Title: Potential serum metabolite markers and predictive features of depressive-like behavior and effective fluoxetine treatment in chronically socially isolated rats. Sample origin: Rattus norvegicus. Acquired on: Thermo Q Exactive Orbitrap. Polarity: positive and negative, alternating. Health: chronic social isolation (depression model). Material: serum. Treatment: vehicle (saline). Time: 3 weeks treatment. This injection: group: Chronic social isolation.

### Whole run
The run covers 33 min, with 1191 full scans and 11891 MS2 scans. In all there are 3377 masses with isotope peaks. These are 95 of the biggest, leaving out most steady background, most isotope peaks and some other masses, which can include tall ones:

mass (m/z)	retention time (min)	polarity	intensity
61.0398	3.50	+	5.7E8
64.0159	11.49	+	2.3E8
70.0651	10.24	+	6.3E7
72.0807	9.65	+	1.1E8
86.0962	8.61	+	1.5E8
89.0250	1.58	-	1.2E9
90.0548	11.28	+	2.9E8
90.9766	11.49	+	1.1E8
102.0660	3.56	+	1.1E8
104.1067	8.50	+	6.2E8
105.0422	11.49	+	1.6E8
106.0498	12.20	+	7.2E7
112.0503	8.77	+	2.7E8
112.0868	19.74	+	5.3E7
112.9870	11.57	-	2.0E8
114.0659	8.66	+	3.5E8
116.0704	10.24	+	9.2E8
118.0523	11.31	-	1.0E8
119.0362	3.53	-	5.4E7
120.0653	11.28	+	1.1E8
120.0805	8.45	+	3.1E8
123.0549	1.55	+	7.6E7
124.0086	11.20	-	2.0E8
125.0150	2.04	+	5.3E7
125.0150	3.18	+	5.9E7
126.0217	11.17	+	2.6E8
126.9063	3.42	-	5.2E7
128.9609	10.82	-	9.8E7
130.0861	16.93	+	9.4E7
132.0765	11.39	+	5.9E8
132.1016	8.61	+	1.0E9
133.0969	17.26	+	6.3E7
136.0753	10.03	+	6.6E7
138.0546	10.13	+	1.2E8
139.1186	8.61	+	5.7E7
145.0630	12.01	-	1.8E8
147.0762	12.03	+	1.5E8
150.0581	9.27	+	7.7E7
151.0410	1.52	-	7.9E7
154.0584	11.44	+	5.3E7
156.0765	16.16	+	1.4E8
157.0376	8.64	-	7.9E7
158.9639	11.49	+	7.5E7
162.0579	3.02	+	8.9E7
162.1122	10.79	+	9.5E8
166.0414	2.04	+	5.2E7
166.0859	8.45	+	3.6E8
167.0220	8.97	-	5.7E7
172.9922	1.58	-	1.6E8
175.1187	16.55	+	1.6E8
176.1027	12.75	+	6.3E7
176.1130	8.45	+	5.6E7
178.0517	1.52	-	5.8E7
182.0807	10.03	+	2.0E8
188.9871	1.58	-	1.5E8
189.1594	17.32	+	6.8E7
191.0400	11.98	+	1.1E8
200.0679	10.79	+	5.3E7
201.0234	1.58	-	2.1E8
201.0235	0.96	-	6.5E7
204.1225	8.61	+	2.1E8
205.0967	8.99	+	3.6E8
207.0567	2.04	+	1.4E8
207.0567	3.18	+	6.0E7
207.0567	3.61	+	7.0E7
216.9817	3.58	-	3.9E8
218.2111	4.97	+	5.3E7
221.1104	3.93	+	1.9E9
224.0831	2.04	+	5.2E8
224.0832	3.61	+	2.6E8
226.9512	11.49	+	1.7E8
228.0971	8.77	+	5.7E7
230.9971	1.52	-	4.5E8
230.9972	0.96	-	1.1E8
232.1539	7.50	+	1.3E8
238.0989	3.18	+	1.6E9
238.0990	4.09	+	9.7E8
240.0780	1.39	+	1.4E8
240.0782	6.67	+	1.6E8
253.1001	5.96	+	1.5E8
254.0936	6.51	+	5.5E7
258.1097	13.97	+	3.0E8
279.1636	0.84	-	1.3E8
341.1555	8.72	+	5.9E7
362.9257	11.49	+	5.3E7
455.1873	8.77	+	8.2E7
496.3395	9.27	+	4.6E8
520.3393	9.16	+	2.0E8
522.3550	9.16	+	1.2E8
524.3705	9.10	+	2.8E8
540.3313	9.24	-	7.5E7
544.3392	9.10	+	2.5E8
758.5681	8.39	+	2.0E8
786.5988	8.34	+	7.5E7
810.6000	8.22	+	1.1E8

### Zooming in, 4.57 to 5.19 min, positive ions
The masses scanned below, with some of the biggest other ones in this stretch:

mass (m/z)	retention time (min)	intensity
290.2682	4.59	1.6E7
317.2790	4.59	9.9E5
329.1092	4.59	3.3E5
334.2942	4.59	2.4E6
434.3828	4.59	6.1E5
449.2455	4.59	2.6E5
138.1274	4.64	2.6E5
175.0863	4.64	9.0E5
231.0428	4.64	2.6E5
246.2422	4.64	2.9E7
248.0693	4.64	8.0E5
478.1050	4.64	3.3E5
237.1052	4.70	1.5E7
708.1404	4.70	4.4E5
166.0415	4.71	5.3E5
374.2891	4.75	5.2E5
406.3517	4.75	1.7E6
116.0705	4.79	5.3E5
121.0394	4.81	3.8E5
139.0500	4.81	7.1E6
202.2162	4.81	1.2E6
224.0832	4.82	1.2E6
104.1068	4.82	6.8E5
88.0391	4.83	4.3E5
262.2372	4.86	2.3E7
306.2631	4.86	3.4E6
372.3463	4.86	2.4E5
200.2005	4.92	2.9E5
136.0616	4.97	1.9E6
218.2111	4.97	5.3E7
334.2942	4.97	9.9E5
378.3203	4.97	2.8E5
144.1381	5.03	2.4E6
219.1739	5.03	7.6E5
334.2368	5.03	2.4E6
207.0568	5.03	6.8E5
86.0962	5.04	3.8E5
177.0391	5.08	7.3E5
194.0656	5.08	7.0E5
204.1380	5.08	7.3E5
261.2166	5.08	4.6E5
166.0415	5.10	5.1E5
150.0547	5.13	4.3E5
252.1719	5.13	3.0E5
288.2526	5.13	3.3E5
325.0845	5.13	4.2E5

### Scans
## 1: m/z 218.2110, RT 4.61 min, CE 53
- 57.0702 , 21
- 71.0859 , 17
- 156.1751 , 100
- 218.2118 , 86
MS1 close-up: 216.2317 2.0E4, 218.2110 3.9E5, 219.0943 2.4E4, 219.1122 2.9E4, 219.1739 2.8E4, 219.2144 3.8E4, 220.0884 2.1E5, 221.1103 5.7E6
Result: Ion C12H28NO2+, likely [M+H]+ of C12H27NO2; structure open.
Assigned peaks: 57.0702 = C4H9+; 71.0859 = C5H11+; 156.1751 = C10H22N+ (C2H6O2 lost); 218.2118 = C12H28NO2+ (precursor)

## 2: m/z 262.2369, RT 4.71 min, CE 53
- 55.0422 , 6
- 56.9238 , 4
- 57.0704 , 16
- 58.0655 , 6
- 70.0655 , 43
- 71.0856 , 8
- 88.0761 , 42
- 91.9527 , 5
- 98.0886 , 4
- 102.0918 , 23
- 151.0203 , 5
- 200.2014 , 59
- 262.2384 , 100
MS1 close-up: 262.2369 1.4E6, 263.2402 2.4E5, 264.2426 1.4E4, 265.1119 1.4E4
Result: Ion formula C14H32NO3+; adduct and structure open. Likely class: Organonitrogen compounds.
Assigned peaks: 57.0704 = C4H9+; 58.0655 = C3H8N+; 70.0655 = C4H8N+; 71.0856 = C5H11+; 88.0761 = C4H10NO+; 102.0918 = C5H12NO+; 200.2014 = C12H26NO+ (C2H6O2 lost); 262.2384 = C14H32NO3+ (precursor)

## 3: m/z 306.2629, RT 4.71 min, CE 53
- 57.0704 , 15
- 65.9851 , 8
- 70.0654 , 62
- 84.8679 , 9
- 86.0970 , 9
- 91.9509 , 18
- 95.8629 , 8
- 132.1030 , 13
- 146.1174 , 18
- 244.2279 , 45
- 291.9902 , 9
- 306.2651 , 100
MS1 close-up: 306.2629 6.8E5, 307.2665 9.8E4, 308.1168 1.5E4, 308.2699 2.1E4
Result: Ion C16H36NO4+, likely [M+H]+ of C16H35NO4; structure open.
Candidates for C16H35NO4 [M+H]+, with the chance of each: 2-[2-[2-(2-hydroxyethoxy)ethyl-octylamino]ethoxy]ethanol, CCCCCCCCN(CCOCCO)CCOCCO (0.48); none of these (0.52)
Assigned peaks: 57.0704 = C4H9+; 70.0654 = C4H8N+; 86.0970 = C5H12N+; 132.1030 = C6H14NO2+; 146.1174 = C7H16NO2+; 244.2279 = C14H30NO2+ (C2H6O2 lost); 306.2651 = C16H36NO4+ (precursor)

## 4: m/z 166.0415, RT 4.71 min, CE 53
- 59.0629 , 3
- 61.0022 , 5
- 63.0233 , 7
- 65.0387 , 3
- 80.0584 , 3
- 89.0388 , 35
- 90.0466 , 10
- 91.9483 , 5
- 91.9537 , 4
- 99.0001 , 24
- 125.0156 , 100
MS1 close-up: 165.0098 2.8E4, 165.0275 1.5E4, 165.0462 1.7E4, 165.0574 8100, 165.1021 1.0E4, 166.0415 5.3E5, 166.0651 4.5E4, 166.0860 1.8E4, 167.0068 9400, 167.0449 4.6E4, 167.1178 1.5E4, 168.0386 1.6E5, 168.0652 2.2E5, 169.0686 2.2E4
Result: Ion formula C9H9ClN+; adduct and structure open. Likely class: Benzene and substituted derivatives.
Assigned peaks: 63.0233 = C5H3+; 89.0388 = C7H5+ (C2H4ClN lost); 99.0001 = C5H4Cl+ (C4H5N lost); 125.0156 = C7H6Cl+ (C2H3N lost)

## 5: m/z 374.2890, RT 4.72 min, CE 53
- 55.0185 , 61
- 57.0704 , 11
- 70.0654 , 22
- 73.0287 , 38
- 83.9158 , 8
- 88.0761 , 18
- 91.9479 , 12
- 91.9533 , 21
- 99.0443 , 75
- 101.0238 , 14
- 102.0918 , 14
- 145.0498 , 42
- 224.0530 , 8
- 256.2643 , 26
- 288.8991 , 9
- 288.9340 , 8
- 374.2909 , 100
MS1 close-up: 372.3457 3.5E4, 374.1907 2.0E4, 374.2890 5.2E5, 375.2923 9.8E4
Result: Unknown.

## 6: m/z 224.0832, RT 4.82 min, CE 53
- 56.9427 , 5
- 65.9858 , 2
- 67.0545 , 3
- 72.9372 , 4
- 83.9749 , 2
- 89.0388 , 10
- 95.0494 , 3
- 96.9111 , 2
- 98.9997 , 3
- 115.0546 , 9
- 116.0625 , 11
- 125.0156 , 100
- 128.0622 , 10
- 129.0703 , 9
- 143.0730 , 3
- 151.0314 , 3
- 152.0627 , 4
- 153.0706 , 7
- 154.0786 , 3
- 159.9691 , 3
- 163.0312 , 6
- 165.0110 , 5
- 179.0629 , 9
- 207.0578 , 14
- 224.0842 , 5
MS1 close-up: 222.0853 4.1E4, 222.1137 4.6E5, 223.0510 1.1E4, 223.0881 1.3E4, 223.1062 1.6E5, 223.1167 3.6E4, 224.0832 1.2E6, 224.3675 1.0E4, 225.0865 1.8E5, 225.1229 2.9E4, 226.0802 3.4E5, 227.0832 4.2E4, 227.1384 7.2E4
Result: Tentative: Norketamine (C12H14ClNO, [M+H]+), NC1(c2ccccc2Cl)CCCCC1=O, or a close isomer. (Benzene and substituted derivatives).
Assigned peaks: 67.0545 = C5H7+; 95.0494 = C6H7O+; 115.0546 = C9H7+; 116.0625 = C9H8+•; 125.0156 = C7H6Cl+ (C5H9NO lost); 129.0703 = C10H9+ (C2H6ClNO lost); 151.0314 = C9H8Cl+ (C3H7NO lost); 163.0312 = C10H8Cl+ (C2H7NO lost); 165.0110 = C9H6ClO+ (C3H9N lost); 179.0629 = C11H12Cl+ (CH3NO lost); 207.0578 = C12H12ClO+ (NH3 lost); 224.0842 = C12H15ClNO+ (precursor)

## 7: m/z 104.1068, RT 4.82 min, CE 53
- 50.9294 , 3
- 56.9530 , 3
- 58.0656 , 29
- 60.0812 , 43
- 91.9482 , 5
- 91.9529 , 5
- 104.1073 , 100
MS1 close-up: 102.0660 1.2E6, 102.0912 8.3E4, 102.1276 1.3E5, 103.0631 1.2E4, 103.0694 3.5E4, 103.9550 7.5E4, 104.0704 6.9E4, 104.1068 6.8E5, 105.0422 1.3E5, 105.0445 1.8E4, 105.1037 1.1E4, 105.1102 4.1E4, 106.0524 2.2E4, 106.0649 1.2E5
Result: Ion formula C5H14NO+; adduct and structure open. Likely class: Organonitrogen compounds.
Assigned peaks: 58.0656 = C3H8N+ (C2H6O lost); 60.0812 = C3H10N+ (C2H4O lost); 104.1073 = C5H14NO+ (precursor)

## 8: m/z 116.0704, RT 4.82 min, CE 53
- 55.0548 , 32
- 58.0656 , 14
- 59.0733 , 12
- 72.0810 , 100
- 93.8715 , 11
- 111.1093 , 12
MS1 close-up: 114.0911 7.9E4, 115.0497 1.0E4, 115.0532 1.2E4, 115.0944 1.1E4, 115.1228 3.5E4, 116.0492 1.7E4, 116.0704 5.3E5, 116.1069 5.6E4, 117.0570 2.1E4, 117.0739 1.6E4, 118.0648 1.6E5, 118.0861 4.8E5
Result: Ion formula C5H10NO2+; adduct and structure open.
Assigned peaks: 55.0548 = C4H7+ (CH3NO2 lost); 58.0656 = C3H8N+ (C2H2O2 lost); 72.0810 = C4H10N+ (CO2 lost)

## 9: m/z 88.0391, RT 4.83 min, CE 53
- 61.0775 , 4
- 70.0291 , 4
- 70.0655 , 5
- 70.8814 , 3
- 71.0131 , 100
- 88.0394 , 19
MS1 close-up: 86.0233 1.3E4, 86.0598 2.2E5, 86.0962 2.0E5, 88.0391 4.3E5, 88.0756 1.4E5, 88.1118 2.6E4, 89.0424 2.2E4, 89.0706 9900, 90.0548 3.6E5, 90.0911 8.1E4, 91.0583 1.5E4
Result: Ion formula C3H6NO2+; adduct and structure open.
Assigned peaks: 70.0291 = C3H4NO+ (H2O lost); 71.0131 = C3H3O2+ (NH3 lost); 88.0394 = C3H6NO2+ (precursor)

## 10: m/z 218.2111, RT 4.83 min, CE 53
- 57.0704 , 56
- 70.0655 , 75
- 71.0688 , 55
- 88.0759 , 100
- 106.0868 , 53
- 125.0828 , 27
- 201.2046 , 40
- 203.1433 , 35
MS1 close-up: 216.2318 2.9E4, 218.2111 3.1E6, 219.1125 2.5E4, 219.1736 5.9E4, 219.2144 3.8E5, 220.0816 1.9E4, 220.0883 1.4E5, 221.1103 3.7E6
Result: Ion formula C12H28NO2+; adduct and structure open.
Assigned peaks: 57.0704 = C4H9+

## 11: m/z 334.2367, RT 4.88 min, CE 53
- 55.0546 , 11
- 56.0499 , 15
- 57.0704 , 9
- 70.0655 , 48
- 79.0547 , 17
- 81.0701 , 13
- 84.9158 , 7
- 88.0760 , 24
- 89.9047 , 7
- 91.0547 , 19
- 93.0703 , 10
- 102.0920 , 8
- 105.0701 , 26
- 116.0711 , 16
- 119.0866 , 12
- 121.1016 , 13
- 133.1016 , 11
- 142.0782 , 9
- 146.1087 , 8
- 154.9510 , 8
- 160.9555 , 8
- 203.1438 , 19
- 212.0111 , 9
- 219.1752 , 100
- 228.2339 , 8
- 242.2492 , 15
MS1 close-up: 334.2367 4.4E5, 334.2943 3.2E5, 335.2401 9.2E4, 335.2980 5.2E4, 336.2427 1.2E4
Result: Ion formula probably C20H32NO3+.
Assigned peaks: 55.0546 = C4H7+; 56.0499 = C3H6N+; 57.0704 = C4H9+; 70.0655 = C4H8N+; 79.0547 = C6H7+; 81.0701 = C6H9+; 88.0760 = C4H10NO+; 91.0547 = C7H7+; 93.0703 = C7H9+; 102.0920 = C5H12NO+; 105.0701 = C8H9+; 116.0711 = C5H10NO2+; 119.0866 = C9H11+; 121.1016 = C9H13+; 133.1016 = C10H13+; 203.1438 = C14H19O+; 219.1752 = C15H23O+

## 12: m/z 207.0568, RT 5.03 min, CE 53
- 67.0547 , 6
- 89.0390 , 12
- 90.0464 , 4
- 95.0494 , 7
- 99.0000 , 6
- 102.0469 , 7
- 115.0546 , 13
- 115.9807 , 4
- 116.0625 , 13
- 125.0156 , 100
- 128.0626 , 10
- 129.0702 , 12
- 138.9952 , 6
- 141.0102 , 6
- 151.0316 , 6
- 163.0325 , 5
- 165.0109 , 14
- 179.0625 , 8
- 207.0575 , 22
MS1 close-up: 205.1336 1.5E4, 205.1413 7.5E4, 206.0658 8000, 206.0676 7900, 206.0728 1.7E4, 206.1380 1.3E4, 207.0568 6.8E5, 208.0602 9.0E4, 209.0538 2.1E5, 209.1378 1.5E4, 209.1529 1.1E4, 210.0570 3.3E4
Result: Ion formula C12H12ClO+; adduct and structure open.
Assigned peaks: 67.0547 = C5H7+; 89.0390 = C7H5+; 95.0494 = C6H7O+; 99.0000 = C5H4Cl+; 115.0546 = C9H7+ (C3H5ClO lost); 116.0625 = C9H8+•; 125.0156 = C7H6Cl+ (C5H6O lost); 129.0702 = C10H9+ (C2H3ClO lost); 138.9952 = C7H4ClO+ (C5H8 lost); 141.0102 = C7H6ClO+ (C5H6 lost); 151.0316 = C9H8Cl+ (C3H4O lost); 165.0109 = C9H6ClO+ (C3H6 lost); 179.0625 = C11H12Cl+ (CO lost); 207.0575 = C12H12ClO+ (precursor)

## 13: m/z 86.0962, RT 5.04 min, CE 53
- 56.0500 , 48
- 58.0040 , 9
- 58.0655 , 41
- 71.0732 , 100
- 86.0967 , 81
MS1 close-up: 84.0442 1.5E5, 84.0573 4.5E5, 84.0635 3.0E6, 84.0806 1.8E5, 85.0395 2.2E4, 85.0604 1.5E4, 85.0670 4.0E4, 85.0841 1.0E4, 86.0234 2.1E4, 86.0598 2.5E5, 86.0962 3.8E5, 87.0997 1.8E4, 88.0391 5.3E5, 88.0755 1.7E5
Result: Ion formula C5H12N+; adduct and structure open. Likely class: Organonitrogen compounds.
Assigned peaks: 56.0500 = C3H6N+ (C2H6 lost); 58.0655 = C3H8N+ (C2H4 lost); 86.0967 = C5H12N+ (precursor)

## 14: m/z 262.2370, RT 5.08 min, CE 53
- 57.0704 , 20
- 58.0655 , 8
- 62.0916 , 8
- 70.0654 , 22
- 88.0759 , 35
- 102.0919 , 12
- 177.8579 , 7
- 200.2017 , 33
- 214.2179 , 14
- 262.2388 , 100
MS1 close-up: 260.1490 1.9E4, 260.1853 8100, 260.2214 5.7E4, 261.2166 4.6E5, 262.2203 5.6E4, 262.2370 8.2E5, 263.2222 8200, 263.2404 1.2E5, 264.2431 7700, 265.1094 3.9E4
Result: Ion formula C14H32NO3+; adduct and structure open. Likely class: Organonitrogen compounds.
Assigned peaks: 57.0704 = C4H9+; 58.0655 = C3H8N+; 70.0654 = C4H8N+; 88.0759 = C4H10NO+; 102.0919 = C5H12NO+; 200.2017 = C12H26NO+ (C2H6O2 lost); 214.2179 = C13H28NO+ (CH4O2 lost); 262.2388 = C14H32NO3+ (precursor)

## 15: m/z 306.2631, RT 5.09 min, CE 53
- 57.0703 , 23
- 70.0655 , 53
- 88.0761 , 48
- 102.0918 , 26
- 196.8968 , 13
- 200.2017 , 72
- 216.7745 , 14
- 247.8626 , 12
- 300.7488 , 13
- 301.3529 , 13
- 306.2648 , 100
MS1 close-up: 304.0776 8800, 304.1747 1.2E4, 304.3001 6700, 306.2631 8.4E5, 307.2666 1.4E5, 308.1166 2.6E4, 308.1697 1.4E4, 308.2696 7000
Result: Ion C16H36NO4+, likely [M+H]+ of C16H35NO4; structure open. Likely class: Organonitrogen compounds.
Assigned peaks: 57.0703 = C4H9+; 70.0655 = C4H8N+; 88.0761 = C4H10NO+; 102.0918 = C5H12NO+; 200.2017 = C12H26NO+; 306.2648 = C16H36NO4+ (precursor)

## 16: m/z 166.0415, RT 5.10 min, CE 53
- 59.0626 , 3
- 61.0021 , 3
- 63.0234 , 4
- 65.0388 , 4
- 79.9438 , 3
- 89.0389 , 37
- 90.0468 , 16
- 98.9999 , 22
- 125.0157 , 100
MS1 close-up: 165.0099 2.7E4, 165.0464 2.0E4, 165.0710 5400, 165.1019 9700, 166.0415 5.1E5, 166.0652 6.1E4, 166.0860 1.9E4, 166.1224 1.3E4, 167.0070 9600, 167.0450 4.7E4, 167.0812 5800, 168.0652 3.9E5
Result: Ion formula C9H9ClN+; adduct and structure open. Likely class: Benzene and substituted derivatives.
Assigned peaks: 89.0389 = C7H5+ (C2H4ClN lost); 90.0468 = C7H6+•; 98.9999 = C5H4Cl+ (C4H5N lost); 125.0157 = C7H6Cl+ (C2H3N lost)

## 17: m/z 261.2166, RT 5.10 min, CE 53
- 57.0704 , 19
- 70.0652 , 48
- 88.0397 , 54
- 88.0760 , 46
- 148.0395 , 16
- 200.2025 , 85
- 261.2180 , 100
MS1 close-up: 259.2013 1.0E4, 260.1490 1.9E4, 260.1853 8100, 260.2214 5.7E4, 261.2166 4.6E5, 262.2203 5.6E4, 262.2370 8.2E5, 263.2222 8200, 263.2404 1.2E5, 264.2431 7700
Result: Ion formula probably C13H29N2O3+. Likely class: Carboxylic acids and derivatives.
Candidates for C13H25NO3 [M+NH4]+, with the chance of each: N-Undecanoylglycine, CCCCCCCCCCC(=O)NCC(=O)O (0.11); none of these (0.89)
Assigned peaks: 57.0704 = C4H9+; 70.0652 = C4H8N+; 88.0397 = C3H6NO2+; 88.0760 = C4H10NO+; 200.2025 = C12H26NO+ (CH3NO2 lost); 261.2180 = C13H29N2O3+ (precursor)

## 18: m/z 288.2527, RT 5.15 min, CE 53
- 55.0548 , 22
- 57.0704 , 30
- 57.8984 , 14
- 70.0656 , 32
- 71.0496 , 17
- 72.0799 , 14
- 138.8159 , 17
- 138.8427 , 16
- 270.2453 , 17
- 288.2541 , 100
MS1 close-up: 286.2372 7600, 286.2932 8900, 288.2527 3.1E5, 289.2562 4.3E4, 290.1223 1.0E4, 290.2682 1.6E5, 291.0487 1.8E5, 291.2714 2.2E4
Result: Ion formula C16H34NO3+; adduct and structure open.
Assigned peaks: 55.0548 = C4H7+; 57.0704 = C4H9+; 70.0656 = C4H8N+; 71.0496 = C4H7O+; 288.2541 = C16H34NO3+ (precursor)

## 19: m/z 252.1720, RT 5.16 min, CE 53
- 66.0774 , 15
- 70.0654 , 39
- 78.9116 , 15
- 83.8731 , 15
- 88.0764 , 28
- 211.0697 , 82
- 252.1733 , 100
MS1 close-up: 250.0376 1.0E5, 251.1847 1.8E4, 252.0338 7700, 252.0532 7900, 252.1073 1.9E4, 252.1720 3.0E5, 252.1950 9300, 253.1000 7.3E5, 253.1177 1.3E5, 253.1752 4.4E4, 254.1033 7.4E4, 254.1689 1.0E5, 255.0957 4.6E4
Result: No annotation.

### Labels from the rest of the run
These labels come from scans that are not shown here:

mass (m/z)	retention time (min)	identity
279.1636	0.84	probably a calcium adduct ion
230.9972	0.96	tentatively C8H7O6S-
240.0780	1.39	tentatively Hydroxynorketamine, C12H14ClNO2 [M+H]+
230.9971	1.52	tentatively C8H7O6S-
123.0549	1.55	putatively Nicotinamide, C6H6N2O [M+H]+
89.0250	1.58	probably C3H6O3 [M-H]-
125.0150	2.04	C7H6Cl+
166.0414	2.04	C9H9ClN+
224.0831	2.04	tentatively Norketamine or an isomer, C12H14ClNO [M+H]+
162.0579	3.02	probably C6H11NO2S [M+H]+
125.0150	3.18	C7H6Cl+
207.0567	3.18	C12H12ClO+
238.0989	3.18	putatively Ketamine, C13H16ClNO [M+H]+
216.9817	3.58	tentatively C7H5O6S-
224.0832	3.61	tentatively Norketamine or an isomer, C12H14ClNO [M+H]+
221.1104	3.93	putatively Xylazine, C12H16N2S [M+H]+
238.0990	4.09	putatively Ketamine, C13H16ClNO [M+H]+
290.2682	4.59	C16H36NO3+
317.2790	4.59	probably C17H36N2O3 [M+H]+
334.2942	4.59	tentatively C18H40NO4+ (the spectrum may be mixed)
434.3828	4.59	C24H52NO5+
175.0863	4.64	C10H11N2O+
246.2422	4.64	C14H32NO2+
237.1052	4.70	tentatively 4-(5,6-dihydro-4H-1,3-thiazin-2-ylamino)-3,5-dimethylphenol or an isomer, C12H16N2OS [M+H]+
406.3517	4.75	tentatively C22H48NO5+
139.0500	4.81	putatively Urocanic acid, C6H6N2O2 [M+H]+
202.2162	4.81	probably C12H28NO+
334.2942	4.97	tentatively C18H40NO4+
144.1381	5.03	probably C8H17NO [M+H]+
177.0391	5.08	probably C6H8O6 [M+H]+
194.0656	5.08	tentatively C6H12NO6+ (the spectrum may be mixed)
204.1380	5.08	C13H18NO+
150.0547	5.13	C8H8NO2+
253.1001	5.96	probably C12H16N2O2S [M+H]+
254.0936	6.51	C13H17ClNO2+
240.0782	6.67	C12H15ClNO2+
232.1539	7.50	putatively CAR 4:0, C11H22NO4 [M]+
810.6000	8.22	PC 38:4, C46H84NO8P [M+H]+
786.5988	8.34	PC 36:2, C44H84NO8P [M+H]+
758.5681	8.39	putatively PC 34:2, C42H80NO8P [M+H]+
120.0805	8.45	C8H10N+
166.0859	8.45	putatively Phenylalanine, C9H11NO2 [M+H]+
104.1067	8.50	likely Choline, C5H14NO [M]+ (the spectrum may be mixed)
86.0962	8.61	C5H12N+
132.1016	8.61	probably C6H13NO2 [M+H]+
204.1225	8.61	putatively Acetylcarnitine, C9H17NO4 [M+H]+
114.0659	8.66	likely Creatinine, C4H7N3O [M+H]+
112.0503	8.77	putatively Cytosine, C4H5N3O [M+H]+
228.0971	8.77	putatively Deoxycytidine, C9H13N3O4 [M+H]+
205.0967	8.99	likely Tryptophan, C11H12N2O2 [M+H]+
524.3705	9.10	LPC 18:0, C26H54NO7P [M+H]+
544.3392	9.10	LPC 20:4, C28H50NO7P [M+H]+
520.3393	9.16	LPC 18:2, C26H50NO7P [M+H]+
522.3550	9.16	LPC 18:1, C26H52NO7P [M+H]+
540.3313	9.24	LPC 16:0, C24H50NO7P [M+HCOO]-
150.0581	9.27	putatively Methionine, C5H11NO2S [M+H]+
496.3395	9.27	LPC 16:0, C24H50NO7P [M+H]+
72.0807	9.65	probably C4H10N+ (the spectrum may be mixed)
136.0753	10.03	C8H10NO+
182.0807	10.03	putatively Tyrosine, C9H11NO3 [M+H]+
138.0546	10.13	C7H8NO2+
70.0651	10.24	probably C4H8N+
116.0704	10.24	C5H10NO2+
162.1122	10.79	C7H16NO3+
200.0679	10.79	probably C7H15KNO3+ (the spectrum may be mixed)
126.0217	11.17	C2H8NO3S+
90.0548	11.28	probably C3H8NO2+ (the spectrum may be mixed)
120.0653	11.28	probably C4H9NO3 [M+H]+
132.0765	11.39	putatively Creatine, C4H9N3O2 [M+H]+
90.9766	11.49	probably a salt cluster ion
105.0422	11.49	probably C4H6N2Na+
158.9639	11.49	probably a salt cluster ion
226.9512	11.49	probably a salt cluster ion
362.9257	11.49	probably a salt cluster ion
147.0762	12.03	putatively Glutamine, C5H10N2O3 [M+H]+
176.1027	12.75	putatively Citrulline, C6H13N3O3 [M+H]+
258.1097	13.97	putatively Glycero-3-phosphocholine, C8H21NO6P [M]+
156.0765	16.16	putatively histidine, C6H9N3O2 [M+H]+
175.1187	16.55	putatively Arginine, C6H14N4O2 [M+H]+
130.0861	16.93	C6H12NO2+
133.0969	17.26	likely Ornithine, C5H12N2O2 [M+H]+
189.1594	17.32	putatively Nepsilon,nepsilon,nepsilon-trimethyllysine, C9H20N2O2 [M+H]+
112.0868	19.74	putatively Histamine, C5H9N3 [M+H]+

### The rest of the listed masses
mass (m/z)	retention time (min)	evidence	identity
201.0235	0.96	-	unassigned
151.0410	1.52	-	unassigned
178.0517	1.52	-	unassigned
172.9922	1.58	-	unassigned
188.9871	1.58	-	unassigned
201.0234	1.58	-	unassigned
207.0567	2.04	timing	probably [M+H-NH3]+ of the molecule that gives 224.0831 (tentatively Norketamine or an isomer)
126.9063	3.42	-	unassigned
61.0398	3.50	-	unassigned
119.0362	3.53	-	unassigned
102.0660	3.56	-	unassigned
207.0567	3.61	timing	probably [M+H-NH3]+ of the molecule that gives 224.0832 (tentatively Norketamine or an isomer)
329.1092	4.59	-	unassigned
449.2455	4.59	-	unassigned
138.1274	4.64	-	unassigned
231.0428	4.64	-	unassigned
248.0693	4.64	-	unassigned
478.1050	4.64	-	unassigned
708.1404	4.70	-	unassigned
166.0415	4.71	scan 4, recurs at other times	C9H9ClN+ (perhaps background, or a peak's tail)
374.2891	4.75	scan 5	unassigned
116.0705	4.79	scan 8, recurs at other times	C5H10NO2+ (perhaps background, or a peak's tail)
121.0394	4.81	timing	probably [M+H-H2O]+ of the molecule that gives 139.0500 (putatively Urocanic acid)
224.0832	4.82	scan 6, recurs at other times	tentatively Norketamine or an isomer, C12H14ClNO [M+H]+ (perhaps background, or a peak's tail)
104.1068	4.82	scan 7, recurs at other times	C5H14NO+ (perhaps background, or a peak's tail)
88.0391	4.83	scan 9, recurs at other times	C3H6NO2+ (perhaps background, or a peak's tail)
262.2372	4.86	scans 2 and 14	C14H32NO3+
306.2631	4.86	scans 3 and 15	probably C16H35NO4 [M+H]+
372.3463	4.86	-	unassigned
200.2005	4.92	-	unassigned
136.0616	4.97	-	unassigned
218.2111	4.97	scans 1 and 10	probably C12H27NO2 [M+H]+
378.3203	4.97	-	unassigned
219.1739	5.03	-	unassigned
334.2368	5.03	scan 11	tentatively C20H32NO3+
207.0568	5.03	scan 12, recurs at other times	C12H12ClO+ (perhaps background, or a peak's tail)
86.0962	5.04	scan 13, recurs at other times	C5H12N+ (perhaps background, or a peak's tail)
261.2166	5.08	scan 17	tentatively C13H29N2O3+
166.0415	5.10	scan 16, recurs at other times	C9H9ClN+ (perhaps background, or a peak's tail)
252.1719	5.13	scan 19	unassigned
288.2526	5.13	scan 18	C16H34NO3+
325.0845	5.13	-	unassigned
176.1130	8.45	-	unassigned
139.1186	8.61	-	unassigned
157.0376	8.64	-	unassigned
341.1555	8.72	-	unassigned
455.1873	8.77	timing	probably [2M+H]+ of the molecule that gives 228.0971 (putatively Deoxycytidine)
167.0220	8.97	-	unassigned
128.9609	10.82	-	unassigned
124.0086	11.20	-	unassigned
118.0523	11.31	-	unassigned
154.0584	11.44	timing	probably [M+Na]+ of the molecule that gives 132.0765 (putatively Creatine)
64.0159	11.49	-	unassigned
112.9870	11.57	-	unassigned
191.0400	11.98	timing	probably [M+2Na-H]+ of the molecule that gives 147.0762 (putatively Glutamine)
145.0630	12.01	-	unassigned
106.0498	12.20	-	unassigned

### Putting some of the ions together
- At 2.04 min, 2 masses probably come from one molecule, tentatively Norketamine or an isomer (C12H14ClNO): 224.0831 [M+H]+ and 207.0567 [M+H-NH3]+.
- At 3.61 min, 2 masses probably come from one molecule, tentatively Norketamine or an isomer (C12H14ClNO): 224.0832 [M+H]+ and 207.0567 [M+H-NH3]+.
- At 4.81 min, 2 masses probably come from one molecule, putatively Urocanic acid (C6H6N2O2): 139.0500 [M+H]+ and 121.0394 [M+H-H2O]+.
- At 8.77 min, 2 masses probably come from one molecule, putatively Deoxycytidine (C9H13N3O4): 228.0971 [M+H]+ and 455.1873 [2M+H]+.
- At 11.39 min, 2 masses probably come from one molecule, putatively Creatine (C4H9N3O2): 132.0765 [M+H]+ and 154.0584 [M+Na]+.
- At 12.03 min, 2 masses probably come from one molecule, putatively Glutamine (C5H10N2O3): 147.0762 [M+H]+ and 191.0400 [M+2Na-H]+.